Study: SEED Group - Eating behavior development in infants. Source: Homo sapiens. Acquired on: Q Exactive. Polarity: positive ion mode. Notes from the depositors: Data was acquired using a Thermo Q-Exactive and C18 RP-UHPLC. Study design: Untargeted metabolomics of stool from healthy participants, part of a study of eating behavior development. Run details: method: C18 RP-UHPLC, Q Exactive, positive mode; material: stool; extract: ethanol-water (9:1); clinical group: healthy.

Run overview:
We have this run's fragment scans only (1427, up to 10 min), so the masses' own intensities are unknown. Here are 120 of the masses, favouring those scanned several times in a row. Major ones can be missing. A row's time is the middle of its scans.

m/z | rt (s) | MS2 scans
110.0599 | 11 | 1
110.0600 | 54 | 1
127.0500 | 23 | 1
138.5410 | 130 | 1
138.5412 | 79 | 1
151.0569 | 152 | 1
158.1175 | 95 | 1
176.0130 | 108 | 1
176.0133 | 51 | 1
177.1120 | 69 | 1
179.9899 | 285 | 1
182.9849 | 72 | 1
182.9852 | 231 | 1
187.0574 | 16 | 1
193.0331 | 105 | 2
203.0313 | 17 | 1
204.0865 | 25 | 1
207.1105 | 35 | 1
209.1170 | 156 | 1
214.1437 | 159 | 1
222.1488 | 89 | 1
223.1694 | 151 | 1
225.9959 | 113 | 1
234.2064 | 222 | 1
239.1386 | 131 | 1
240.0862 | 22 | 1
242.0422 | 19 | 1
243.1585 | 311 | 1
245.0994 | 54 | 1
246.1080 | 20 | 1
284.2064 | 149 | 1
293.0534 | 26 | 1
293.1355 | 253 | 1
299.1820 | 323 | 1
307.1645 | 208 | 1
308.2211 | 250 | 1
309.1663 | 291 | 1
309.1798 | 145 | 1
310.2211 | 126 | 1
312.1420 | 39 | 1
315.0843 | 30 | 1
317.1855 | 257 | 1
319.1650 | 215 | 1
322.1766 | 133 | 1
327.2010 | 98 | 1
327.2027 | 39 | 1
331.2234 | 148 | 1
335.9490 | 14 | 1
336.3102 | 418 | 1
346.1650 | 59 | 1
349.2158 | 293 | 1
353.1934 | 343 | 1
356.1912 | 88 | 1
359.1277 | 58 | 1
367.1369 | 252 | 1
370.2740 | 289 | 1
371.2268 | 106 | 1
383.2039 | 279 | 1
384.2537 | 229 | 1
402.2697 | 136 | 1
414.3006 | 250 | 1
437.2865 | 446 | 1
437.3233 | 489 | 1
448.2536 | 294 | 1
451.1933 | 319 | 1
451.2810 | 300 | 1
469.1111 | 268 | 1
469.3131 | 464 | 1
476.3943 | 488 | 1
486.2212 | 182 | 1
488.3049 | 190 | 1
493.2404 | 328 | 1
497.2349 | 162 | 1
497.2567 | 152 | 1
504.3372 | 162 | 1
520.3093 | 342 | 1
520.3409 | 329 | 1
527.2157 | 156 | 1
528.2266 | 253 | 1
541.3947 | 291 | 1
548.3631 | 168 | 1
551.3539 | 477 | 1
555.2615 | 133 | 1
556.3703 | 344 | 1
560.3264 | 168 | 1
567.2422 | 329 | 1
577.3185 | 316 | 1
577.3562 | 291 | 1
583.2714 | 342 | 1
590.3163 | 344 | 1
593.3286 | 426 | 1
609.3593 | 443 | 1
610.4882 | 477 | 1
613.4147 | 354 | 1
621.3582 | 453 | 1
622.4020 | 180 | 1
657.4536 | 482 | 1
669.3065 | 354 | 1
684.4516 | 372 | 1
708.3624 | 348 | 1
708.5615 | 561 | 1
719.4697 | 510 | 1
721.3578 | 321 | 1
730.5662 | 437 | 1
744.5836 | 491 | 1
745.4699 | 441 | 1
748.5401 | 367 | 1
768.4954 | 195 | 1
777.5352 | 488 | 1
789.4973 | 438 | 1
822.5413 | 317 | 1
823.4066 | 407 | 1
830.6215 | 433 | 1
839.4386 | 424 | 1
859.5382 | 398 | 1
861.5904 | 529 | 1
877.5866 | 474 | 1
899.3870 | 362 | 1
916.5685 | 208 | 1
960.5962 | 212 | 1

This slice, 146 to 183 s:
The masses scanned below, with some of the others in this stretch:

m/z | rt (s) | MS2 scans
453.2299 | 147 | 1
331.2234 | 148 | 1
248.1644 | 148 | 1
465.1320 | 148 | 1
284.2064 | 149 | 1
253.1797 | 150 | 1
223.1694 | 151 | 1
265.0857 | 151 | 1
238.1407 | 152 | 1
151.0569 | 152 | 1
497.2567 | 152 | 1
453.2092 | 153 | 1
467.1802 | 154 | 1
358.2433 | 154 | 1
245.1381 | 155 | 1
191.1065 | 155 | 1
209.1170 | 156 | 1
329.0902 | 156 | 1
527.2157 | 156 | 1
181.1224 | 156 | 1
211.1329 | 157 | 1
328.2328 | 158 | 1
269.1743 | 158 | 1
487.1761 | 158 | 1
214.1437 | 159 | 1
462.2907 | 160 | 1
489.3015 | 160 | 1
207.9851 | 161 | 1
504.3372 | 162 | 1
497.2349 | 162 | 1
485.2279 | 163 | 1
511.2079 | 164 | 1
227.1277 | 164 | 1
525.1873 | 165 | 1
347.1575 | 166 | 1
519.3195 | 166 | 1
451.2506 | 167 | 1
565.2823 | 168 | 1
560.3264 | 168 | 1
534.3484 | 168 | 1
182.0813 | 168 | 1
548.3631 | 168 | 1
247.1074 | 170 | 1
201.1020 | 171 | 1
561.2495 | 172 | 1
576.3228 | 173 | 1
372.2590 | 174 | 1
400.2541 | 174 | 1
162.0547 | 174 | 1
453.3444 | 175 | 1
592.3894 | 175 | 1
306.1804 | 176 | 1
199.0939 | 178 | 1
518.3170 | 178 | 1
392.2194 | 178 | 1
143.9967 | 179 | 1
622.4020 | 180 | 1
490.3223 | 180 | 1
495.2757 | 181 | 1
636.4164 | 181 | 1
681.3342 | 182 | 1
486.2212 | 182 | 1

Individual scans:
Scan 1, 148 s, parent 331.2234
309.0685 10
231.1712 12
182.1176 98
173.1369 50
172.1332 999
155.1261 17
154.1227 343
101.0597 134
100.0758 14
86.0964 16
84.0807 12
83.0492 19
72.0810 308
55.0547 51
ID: Ion C16H31N2O5+, likely [M+H]+ of C16H30N2O5; structure open. Estimated probability 0.96. Likely class: Carboxylic acids and derivatives.
Peak formulas, by exact mass: 182.1176 = C10H16NO2+ | 172.1332 = C9H18NO2+ | 154.1227 = C9H16NO+ | 101.0597 = C5H9O2+ | 72.0810 = C4H10N+ | 55.0547 = C4H7+

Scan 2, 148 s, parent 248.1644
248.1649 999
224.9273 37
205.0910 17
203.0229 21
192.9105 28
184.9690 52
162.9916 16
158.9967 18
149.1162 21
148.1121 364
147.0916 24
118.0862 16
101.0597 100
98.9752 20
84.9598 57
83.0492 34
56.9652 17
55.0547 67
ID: Composition C15H22NO2+; not identified further. Estimated probability 0.99.
Peak formulas, by exact mass: 248.1649 = precursor | 148.1121 = C10H14N+ | 118.0862 = C5H12NO2+ | 101.0597 = C5H9O2+ | 83.0492 = C5H7O+ | 55.0547 = C4H7+

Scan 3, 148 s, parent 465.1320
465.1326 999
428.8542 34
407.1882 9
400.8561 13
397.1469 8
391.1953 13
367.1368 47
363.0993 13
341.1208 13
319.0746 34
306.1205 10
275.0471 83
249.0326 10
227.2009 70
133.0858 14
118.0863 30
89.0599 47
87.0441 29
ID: Losses from the precursor: C6H10O4 to 319.0746. By mass alone: 118.0863 C5H12NO2+, 89.0599 C4H9O2+, 87.0441 C4H7O2+.

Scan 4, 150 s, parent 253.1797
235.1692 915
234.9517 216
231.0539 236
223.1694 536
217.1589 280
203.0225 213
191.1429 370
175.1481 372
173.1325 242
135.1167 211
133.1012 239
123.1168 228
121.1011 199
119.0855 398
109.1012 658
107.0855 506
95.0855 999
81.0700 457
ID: Composition C15H25O3+; not identified further. Estimated probability 1.00.
Peak formulas, by exact mass: 235.1692 = C15H23O2+ loss of H2O | 223.1694 = C14H23O2+ loss of CH2O | 217.1589 = C15H21O+ loss of 2 H2O | 191.1429 = C13H19O+ loss of C2H6O2 | 175.1481 = C13H19+ loss of C2H6O3 | 173.1325 = C13H17+ | 135.1167 = C10H15+ | 123.1168 = C9H15+ | 121.1011 = C9H13+ | 119.0855 = C9H11+ | 109.1012 = C8H13+ | 107.0855 = C8H11+ | 95.0855 = C7H11+ | 81.0700 = C6H9+

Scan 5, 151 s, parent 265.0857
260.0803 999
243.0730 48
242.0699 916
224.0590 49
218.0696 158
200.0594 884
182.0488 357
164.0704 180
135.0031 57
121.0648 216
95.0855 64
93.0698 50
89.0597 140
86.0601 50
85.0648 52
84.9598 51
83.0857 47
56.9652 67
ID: By mass alone: 95.0855 C7H11+, 89.0597 C4H9O2+, 86.0601 C4H8NO+, 85.0648 C5H9O+.

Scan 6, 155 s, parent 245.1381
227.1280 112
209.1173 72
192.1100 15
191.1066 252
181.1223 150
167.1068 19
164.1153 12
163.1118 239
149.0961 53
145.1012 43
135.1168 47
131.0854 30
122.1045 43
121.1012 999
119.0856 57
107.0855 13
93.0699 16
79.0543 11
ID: Ion C12H21O5+, likely [M+H]+ of C12H20O5; structure open. Estimated probability 0.99.
Peak formulas, by exact mass: 227.1280 = C12H19O4+ loss of H2O | 209.1173 = C12H17O3+ loss of 2 H2O | 191.1066 = C12H15O2+ loss of 3 H2O | 181.1223 = C11H17O2+ loss of CH2O2 + H2O | 163.1118 = C11H15O+ | 149.0961 = C10H13O+ | 145.1012 = C11H13+ | 135.1168 = C10H15+ | 121.1012 = C9H13+ | 119.0856 = C9H11+

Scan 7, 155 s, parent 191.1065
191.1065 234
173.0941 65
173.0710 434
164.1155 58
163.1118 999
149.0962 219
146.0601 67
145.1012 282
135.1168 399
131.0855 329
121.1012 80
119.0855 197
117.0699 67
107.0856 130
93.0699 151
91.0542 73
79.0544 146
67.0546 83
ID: Composition C12H15O2+; not identified further. Estimated probability 1.00.
Peak formulas, by exact mass: 191.1065 = precursor | 163.1118 = C11H15O+ loss of CO | 149.0962 = C10H13O+ loss of C2H2O | 145.1012 = C11H13+ loss of CH2O2 | 135.1168 = C10H15+ loss of C2O2 | 131.0855 = C10H11+ loss of C2H4O2 | 121.1012 = C9H13+ loss of C3H2O2 | 119.0855 = C9H11+ loss of C3H4O2 | 117.0699 = C9H9+ loss of C3H6O2 | 107.0856 = C8H11+ loss of C4H4O2 | 93.0699 = C7H9+ loss of C5H6O2 | 91.0542 = C7H7+ | 79.0544 = C6H7+ | 67.0546 = C5H7+

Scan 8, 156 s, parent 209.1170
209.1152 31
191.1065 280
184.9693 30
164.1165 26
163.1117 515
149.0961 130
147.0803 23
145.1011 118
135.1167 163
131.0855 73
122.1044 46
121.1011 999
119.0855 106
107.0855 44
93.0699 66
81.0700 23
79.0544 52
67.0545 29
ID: Elutes with scan 6, and the two masses fit one molecule, C12H20O5, as [M+H]+ there and [M+H-2H2O]+ here. The ion is then C12H17O3+.
Peak formulas, by exact mass: 209.1152 = precursor | 191.1065 = C12H15O2+ loss of H2O | 163.1117 = C11H15O+ loss of CH2O2 | 149.0961 = C10H13O+ loss of C2H4O2 | 145.1011 = C11H13+ loss of CH2O2 + H2O | 135.1167 = C10H15+ loss of C2H2O3 | 131.0855 = C10H11+ loss of C2H6O3 | 121.1011 = C9H13+ loss of C3H4O3 | 119.0855 = C9H11+ loss of C3H6O3 | 107.0855 = C8H11+ | 93.0699 = C7H9+ | 79.0544 = C6H7+

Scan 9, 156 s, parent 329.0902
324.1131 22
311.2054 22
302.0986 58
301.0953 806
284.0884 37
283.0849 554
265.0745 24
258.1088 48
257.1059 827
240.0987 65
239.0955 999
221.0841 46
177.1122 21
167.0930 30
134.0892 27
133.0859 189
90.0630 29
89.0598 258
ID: Losses from the precursor: CO to 301.0953, CH2O2 to 283.0849. By mass alone: 89.0598 C4H9O2+. Candidate ion formulas, none certain: C14H18ClN2O5+ 0.13; C11H21O9S+ 0.13.

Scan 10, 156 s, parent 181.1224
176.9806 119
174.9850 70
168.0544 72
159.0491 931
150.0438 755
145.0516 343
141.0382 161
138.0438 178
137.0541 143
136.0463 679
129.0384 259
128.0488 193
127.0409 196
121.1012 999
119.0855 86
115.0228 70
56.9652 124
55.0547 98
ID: Composition C11H17O2+; not identified further. Much of the strong signal is not assigned to this ion.

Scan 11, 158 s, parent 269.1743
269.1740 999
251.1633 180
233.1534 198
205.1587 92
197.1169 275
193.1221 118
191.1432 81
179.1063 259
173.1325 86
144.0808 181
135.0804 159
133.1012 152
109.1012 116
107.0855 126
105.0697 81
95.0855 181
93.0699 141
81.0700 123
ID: Level 4: C15H25O4+.
Peak formulas, by exact mass: 269.1740 = precursor | 251.1633 = C15H23O3+ loss of H2O | 233.1534 = C15H21O2+ loss of 2 H2O | 205.1587 = C14H21O+ loss of CH2O2 + H2O | 197.1169 = C11H17O3+ loss of C4H8O | 193.1221 = C12H17O2+ loss of C3H8O2 | 191.1432 = C13H19O+ loss of C2H6O3 | 179.1063 = C11H15O2+ loss of C4H10O2 | 173.1325 = C13H17+ | 135.0804 = C9H11O+ | 109.1012 = C8H13+ | 107.0855 = C8H11+ | 105.0697 = C8H9+ | 95.0855 = C7H11+ | 93.0699 = C7H9+ | 81.0700 = C6H9+

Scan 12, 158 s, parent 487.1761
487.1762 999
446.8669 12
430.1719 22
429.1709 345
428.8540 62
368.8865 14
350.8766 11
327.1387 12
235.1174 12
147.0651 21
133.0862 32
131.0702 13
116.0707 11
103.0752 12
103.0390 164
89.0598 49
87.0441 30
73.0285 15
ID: By mass alone: 103.0390 C4H7O3+, 89.0598 C4H9O2+, 87.0441 C4H7O2+. Candidate ion formulas, none certain: C29H27O7+ 0.08.

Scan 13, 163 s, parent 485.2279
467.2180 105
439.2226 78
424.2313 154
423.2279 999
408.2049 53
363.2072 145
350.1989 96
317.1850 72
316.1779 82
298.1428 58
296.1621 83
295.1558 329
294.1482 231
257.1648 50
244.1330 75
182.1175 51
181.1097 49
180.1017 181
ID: The ion is best explained as C26H33N2O7+.
Peak formulas, by exact mass: 467.2180 = C26H31N2O6+ loss of H2O | 439.2226 = C25H31N2O5+ loss of CH2O2 | 423.2279 = C25H31N2O4+ loss of CH2O3 | 363.2072 = C23H27N2O2+ | 317.1850 = C18H25N2O3+ | 298.1428 = C18H20NO3+ | 295.1558 = C19H21NO2+• | 294.1482 = C19H20NO2+ | 257.1648 = C16H21N2O+ | 244.1330 = C15H18NO2+ | 182.1175 = C10H16NO2+ | 180.1017 = C10H14NO2+

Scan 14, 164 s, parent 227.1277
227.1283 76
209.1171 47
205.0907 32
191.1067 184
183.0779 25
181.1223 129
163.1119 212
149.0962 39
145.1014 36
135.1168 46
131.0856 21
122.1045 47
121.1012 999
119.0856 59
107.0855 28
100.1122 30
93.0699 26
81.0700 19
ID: Composition C12H19O4+; not identified further. Estimated probability 1.00.
Peak formulas, by exact mass: 227.1283 = precursor | 209.1171 = C12H17O3+ loss of H2O | 191.1067 = C12H15O2+ loss of 2 H2O | 181.1223 = C11H17O2+ loss of CH2O2 | 163.1119 = C11H15O+ loss of CH2O2 + H2O | 135.1168 = C10H15+ loss of C2H4O4 | 121.1012 = C9H13+ | 119.0856 = C9H11+

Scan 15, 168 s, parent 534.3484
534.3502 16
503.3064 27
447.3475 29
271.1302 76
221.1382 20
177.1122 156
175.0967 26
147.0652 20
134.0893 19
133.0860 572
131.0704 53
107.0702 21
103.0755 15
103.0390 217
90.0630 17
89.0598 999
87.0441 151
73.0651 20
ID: Ion C23H52NO12+, likely [M+NH4]+ of C23H48O12; structure open. Estimated probability 0.97. Likely class: Organooxygen compounds.
Peak formulas, by exact mass: 534.3502 = precursor | 177.1122 = C8H17O4+ | 131.0704 = C6H11O3+ | 103.0390 = C4H7O3+ | 89.0598 = C4H9O2+ | 87.0441 = C4H7O2+

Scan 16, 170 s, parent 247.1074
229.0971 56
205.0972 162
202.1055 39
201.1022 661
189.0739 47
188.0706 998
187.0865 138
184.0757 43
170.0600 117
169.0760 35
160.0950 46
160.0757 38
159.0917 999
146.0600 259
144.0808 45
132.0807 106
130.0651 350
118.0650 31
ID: Neutral formula C13H14N2O3 ([M+H]+); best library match N-Acetyltryptophan, SMILES CC(=O)NC(Cc1c[nH]c2ccccc12)C(=O)O. Class: Organic acids and derivatives / Carboxylic acids and derivatives.
Peak formulas, by exact mass: 229.0971 = C13H13N2O2+ loss of H2O | 205.0972 = C11H13N2O2+ loss of C2H2O | 201.1022 = C12H13N2O+ loss of CH2O2 | 188.0706 = C11H10NO2+ (piece *C(Cc1c[nH]c2ccccc12)C(=O)O) | 187.0865 = C11H11N2O+ loss of C2H4O2 | 184.0757 = C12H10NO+ loss of CH5NO2 | 170.0600 = C11H8NO+ loss of C2H7NO2 | 169.0760 = C11H9N2+ loss of C2H6O3 | 160.0757 = C10H10NO+ loss of C3H5NO2 | 159.0917 = C10H11N2+ tryptophan immonium | 146.0600 = C9H8NO+ | 144.0808 = C10H10N+ | 132.0807 = C9H10N+ (piece *Cc1c[nH]c2ccccc12) | 130.0651 = C9H8N+ indolylmethyl (quinolinium) | 118.0650 = C8H8N+ (piece *c1c[nH]c2ccccc12)

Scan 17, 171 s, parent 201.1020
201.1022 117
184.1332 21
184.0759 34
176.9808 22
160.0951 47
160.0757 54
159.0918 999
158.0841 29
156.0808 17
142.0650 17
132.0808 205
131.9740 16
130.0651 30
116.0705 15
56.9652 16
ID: Composition C12H13N2O+; not identified further. Estimated probability 0.99.
Peak formulas, by exact mass: 201.1022 = precursor | 160.0757 = C10H10NO+ loss of C2H3N | 159.0918 = C10H11N2+ loss of C2H2O | 132.0808 = C9H10N+ loss of C3H3NO

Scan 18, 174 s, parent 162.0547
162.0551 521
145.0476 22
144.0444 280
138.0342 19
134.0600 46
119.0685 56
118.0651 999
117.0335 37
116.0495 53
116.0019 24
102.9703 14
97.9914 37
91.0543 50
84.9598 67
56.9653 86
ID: Ion C9H8NO2+, likely [M+H]+ of C9H7NO2; structure open. Estimated probability 0.98.
Peak formulas, by exact mass: 162.0551 = precursor | 144.0444 = C9H6NO+ loss of H2O | 134.0600 = C8H8NO+ loss of CO | 118.0651 = C8H8N+ loss of CO2 | 116.0495 = C8H6N+ loss of CH2O2 | 91.0543 = C7H7+ loss of C2HNO2

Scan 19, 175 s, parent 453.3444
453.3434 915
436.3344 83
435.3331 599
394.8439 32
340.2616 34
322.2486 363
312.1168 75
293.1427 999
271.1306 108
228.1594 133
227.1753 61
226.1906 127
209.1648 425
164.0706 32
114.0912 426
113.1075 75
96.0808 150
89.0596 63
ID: Composition C24H45N4O4+; not identified further. Estimated probability 0.99. Likely class: Lactams.
Peak formulas, by exact mass: 453.3434 = precursor | 435.3331 = C24H43N4O3+ loss of H2O | 322.2486 = C18H32N3O2+ | 228.1594 = C12H22NO3+ | 227.1753 = C12H23N2O2+ | 226.1906 = C12H24N3O+ | 209.1648 = C12H21N2O+ | 114.0912 = C6H12NO+ | 113.1075 = C6H13N2+ | 96.0808 = C6H10N+

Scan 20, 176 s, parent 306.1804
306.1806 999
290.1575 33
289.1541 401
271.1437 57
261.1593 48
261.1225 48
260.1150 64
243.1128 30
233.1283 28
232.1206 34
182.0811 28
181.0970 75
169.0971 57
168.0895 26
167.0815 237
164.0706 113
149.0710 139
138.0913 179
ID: Ion formula probably C16H24N3O3+. Estimated probability 0.86.
Peak formulas, by exact mass: 306.1806 = precursor | 289.1541 = C16H21N2O3+ loss of NH3 | 271.1437 = C16H19N2O2+ loss of H2O + NH3 | 261.1593 = C15H21N2O2+ loss of CH3NO | 261.1225 = C14H17N2O3+ loss of C2H7N | 260.1150 = C14H16N2O3+• | 243.1128 = C14H15N2O2+ | 233.1283 = C13H17N2O2+ loss of C3H7NO | 182.0811 = C9H12NO3+ | 181.0970 = C9H13N2O2+ | 169.0971 = C8H13N2O2+ | 167.0815 = C8H11N2O2+ | 164.0706 = C9H10NO2+ | 149.0710 = C8H9N2O+ | 138.0913 = C8H12NO+

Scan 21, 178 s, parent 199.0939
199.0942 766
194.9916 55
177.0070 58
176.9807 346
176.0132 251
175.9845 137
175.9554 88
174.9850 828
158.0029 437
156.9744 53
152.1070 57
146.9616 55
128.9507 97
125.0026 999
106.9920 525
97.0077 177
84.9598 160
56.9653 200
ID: Ion formula probably C8H16NaO4+. Much of the strong signal is not assigned to this ion.

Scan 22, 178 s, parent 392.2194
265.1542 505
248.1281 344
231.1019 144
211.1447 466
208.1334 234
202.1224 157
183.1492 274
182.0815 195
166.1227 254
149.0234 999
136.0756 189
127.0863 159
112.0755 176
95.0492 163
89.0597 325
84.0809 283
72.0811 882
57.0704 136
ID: Ion C20H30N3O5+, likely [M+H]+ of C20H29N3O5; structure open. Estimated probability 0.70.
Peak formulas, by exact mass: 265.1542 = C14H21N2O3+ | 248.1281 = C14H18NO3+ | 231.1019 = C14H15O3+ | 211.1447 = C11H19N2O2+ | 208.1334 = C12H18NO2+ | 202.1224 = C13H16NO+ | 183.1492 = C10H19N2O+ | 182.0815 = C9H12NO3+ | 166.1227 = C10H16NO+ | 149.0234 = C8H5O3+ | 136.0756 = C8H10NO+ | 127.0863 = C6H11N2O+ | 112.0755 = C6H10NO+ | 95.0492 = C6H7O+ | 84.0809 = C5H10N+ | 72.0811 = C4H10N+ | 57.0704 = C4H9+

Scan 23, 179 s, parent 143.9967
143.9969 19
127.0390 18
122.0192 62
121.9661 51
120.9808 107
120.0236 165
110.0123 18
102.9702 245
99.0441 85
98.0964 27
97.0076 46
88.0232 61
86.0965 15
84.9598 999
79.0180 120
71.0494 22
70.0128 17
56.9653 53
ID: Reads as inorganic or metal-containing ion. Estimated probability 0.80.

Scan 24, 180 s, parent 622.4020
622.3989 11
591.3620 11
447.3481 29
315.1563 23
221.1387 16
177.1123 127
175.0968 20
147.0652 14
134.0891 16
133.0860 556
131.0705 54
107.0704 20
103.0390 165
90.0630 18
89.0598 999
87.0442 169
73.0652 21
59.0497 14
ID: Ion C27H60NO14+, likely [M+NH4]+ of C27H56O14; structure open. Estimated probability 0.94. Likely class: Organooxygen compounds.
Peak formulas, by exact mass: 622.3989 = precursor | 177.1123 = C8H17O4+ | 131.0705 = C6H11O3+ | 103.0390 = C4H7O3+ | 89.0598 = C4H9O2+ | 87.0442 = C4H7O2+

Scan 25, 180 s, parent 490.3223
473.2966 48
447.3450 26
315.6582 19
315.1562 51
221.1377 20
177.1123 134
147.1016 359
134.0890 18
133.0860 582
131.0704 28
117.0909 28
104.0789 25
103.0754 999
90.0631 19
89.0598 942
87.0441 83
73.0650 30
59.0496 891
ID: [M+NH4]+ of C21H44O11, probably COCCOCCOCCOCCOCCOCCOCCOCCOCCOCCO. Estimated probability 0.73. Likely class: Organooxygen compounds.
Ranked candidates for C21H44O11 [M+NH4]+: COCCOCCOCCOCCOCCOCCOCCOCCOCCOCCO (73%) | none of these (27%)
Peak formulas, by exact mass: 473.2966 = C21H45O11+ loss of NH3 | 177.1123 = C8H17O4+ | 147.1016 = C7H15O3+ (piece *CCOCCOCCOC) | 103.0754 = C5H11O2+ (piece *CCOCCOC) | 89.0598 = C4H9O2+ | 87.0441 = C4H7O2+ | 59.0496 = C3H7O+

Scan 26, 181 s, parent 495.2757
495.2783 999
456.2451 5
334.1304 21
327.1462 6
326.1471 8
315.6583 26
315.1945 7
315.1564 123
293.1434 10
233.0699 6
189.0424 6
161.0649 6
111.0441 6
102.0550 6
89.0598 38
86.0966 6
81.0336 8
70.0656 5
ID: Appears at about the same time as scan 25, and the two masses fit one molecule, C21H44O11, as [M+NH4]+ there and [M+Na]+ here. So this ion is probably C21H44NaO11+.

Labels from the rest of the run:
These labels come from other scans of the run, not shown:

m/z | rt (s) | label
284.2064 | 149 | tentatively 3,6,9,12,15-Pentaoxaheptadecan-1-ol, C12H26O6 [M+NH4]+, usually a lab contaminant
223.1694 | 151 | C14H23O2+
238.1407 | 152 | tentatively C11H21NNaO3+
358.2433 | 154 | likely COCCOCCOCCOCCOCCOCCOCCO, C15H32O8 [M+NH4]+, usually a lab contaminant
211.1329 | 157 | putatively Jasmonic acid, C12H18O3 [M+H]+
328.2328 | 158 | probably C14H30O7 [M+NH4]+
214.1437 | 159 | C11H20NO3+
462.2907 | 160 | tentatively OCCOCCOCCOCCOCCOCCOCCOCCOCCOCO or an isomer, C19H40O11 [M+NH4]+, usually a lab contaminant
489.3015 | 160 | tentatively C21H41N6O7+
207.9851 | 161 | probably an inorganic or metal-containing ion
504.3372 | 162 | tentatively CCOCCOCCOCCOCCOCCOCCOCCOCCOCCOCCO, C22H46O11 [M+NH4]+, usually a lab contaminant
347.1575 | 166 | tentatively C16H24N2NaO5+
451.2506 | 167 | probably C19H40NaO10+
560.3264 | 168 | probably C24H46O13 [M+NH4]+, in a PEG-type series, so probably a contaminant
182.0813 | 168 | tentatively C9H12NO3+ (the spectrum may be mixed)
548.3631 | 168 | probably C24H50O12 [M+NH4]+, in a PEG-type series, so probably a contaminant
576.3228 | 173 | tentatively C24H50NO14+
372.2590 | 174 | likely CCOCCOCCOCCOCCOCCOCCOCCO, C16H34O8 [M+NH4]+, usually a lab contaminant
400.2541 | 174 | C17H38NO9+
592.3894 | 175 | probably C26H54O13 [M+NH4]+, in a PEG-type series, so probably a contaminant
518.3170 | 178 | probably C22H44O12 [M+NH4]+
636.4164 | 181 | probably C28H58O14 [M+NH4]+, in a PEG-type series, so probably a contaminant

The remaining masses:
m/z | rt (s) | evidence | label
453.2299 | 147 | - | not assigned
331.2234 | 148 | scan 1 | probably C16H30N2O5 [M+H]+
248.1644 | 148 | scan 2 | C15H22NO2+
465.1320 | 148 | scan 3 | not assigned
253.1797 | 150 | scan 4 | C15H25O3+
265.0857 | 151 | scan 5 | not assigned
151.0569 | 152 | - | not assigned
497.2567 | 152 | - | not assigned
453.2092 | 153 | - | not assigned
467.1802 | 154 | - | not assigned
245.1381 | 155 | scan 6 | probably C12H20O5 [M+H]+
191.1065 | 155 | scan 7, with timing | probably [M+H-H2O]+ of the molecule that gives 209.1170 (C12H16O3)
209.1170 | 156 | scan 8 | probably C12H16O3 [M+H]+
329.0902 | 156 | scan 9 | not assigned
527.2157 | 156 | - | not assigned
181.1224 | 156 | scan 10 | probably C11H17O2+ (the spectrum may be mixed)
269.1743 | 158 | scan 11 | C15H25O4+
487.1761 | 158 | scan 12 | not assigned
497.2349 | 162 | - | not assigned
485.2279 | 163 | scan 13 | C26H33N2O7+
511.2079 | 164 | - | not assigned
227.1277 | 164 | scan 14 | C12H19O4+
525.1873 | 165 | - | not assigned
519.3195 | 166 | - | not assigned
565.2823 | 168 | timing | probably [M+Na]+ of the molecule that gives 560.3264 (C24H46O13), in a PEG-type series, so probably a contaminant
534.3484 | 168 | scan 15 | probably C23H48O12 [M+NH4]+
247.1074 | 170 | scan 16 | putatively N-Acetyltryptophan, C13H14N2O3 [M+H]+
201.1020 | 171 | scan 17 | C12H13N2O+
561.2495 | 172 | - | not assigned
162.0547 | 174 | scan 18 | probably C9H7NO2 [M+H]+
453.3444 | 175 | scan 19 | C24H45N4O4+
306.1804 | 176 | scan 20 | tentatively C16H24N3O3+
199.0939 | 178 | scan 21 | tentatively C8H16NaO4+ (the spectrum may be mixed)
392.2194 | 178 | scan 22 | probably C20H29N3O5 [M+H]+
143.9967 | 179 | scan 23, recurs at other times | probably an inorganic or metal-containing ion (perhaps background, or a peak's tail)
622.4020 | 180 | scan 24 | probably C27H56O14 [M+NH4]+
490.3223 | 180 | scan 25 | likely COCCOCCOCCOCCOCCOCCOCCOCCOCCOCCO, C21H44O11 [M+NH4]+, usually a lab contaminant
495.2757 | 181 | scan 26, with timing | probably [M+Na]+ of the molecule that gives 490.3223 (likely COCCOCCOCCOCCOCCOCCOCCOCCOCCOCCO), usually a lab contaminant
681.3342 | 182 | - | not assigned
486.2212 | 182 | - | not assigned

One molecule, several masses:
- At 156 s, 2 masses probably come from one molecule, C12H16O3: 209.1170 [M+H]+ and 191.1065 [M+H-H2O]+.
- At 168 s, 2 masses probably come from one molecule, C24H46O13, in a PEG-type series, so probably a contaminant: 560.3264 [M+NH4]+ and 565.2823 [M+Na]+.
- At 180 s, 2 masses probably come from one molecule, likely COCCOCCOCCOCCOCCOCCOCCOCCOCCOCCO (C21H44O11), usually a lab contaminant: 490.3223 [M+NH4]+ and 495.2757 [M+Na]+.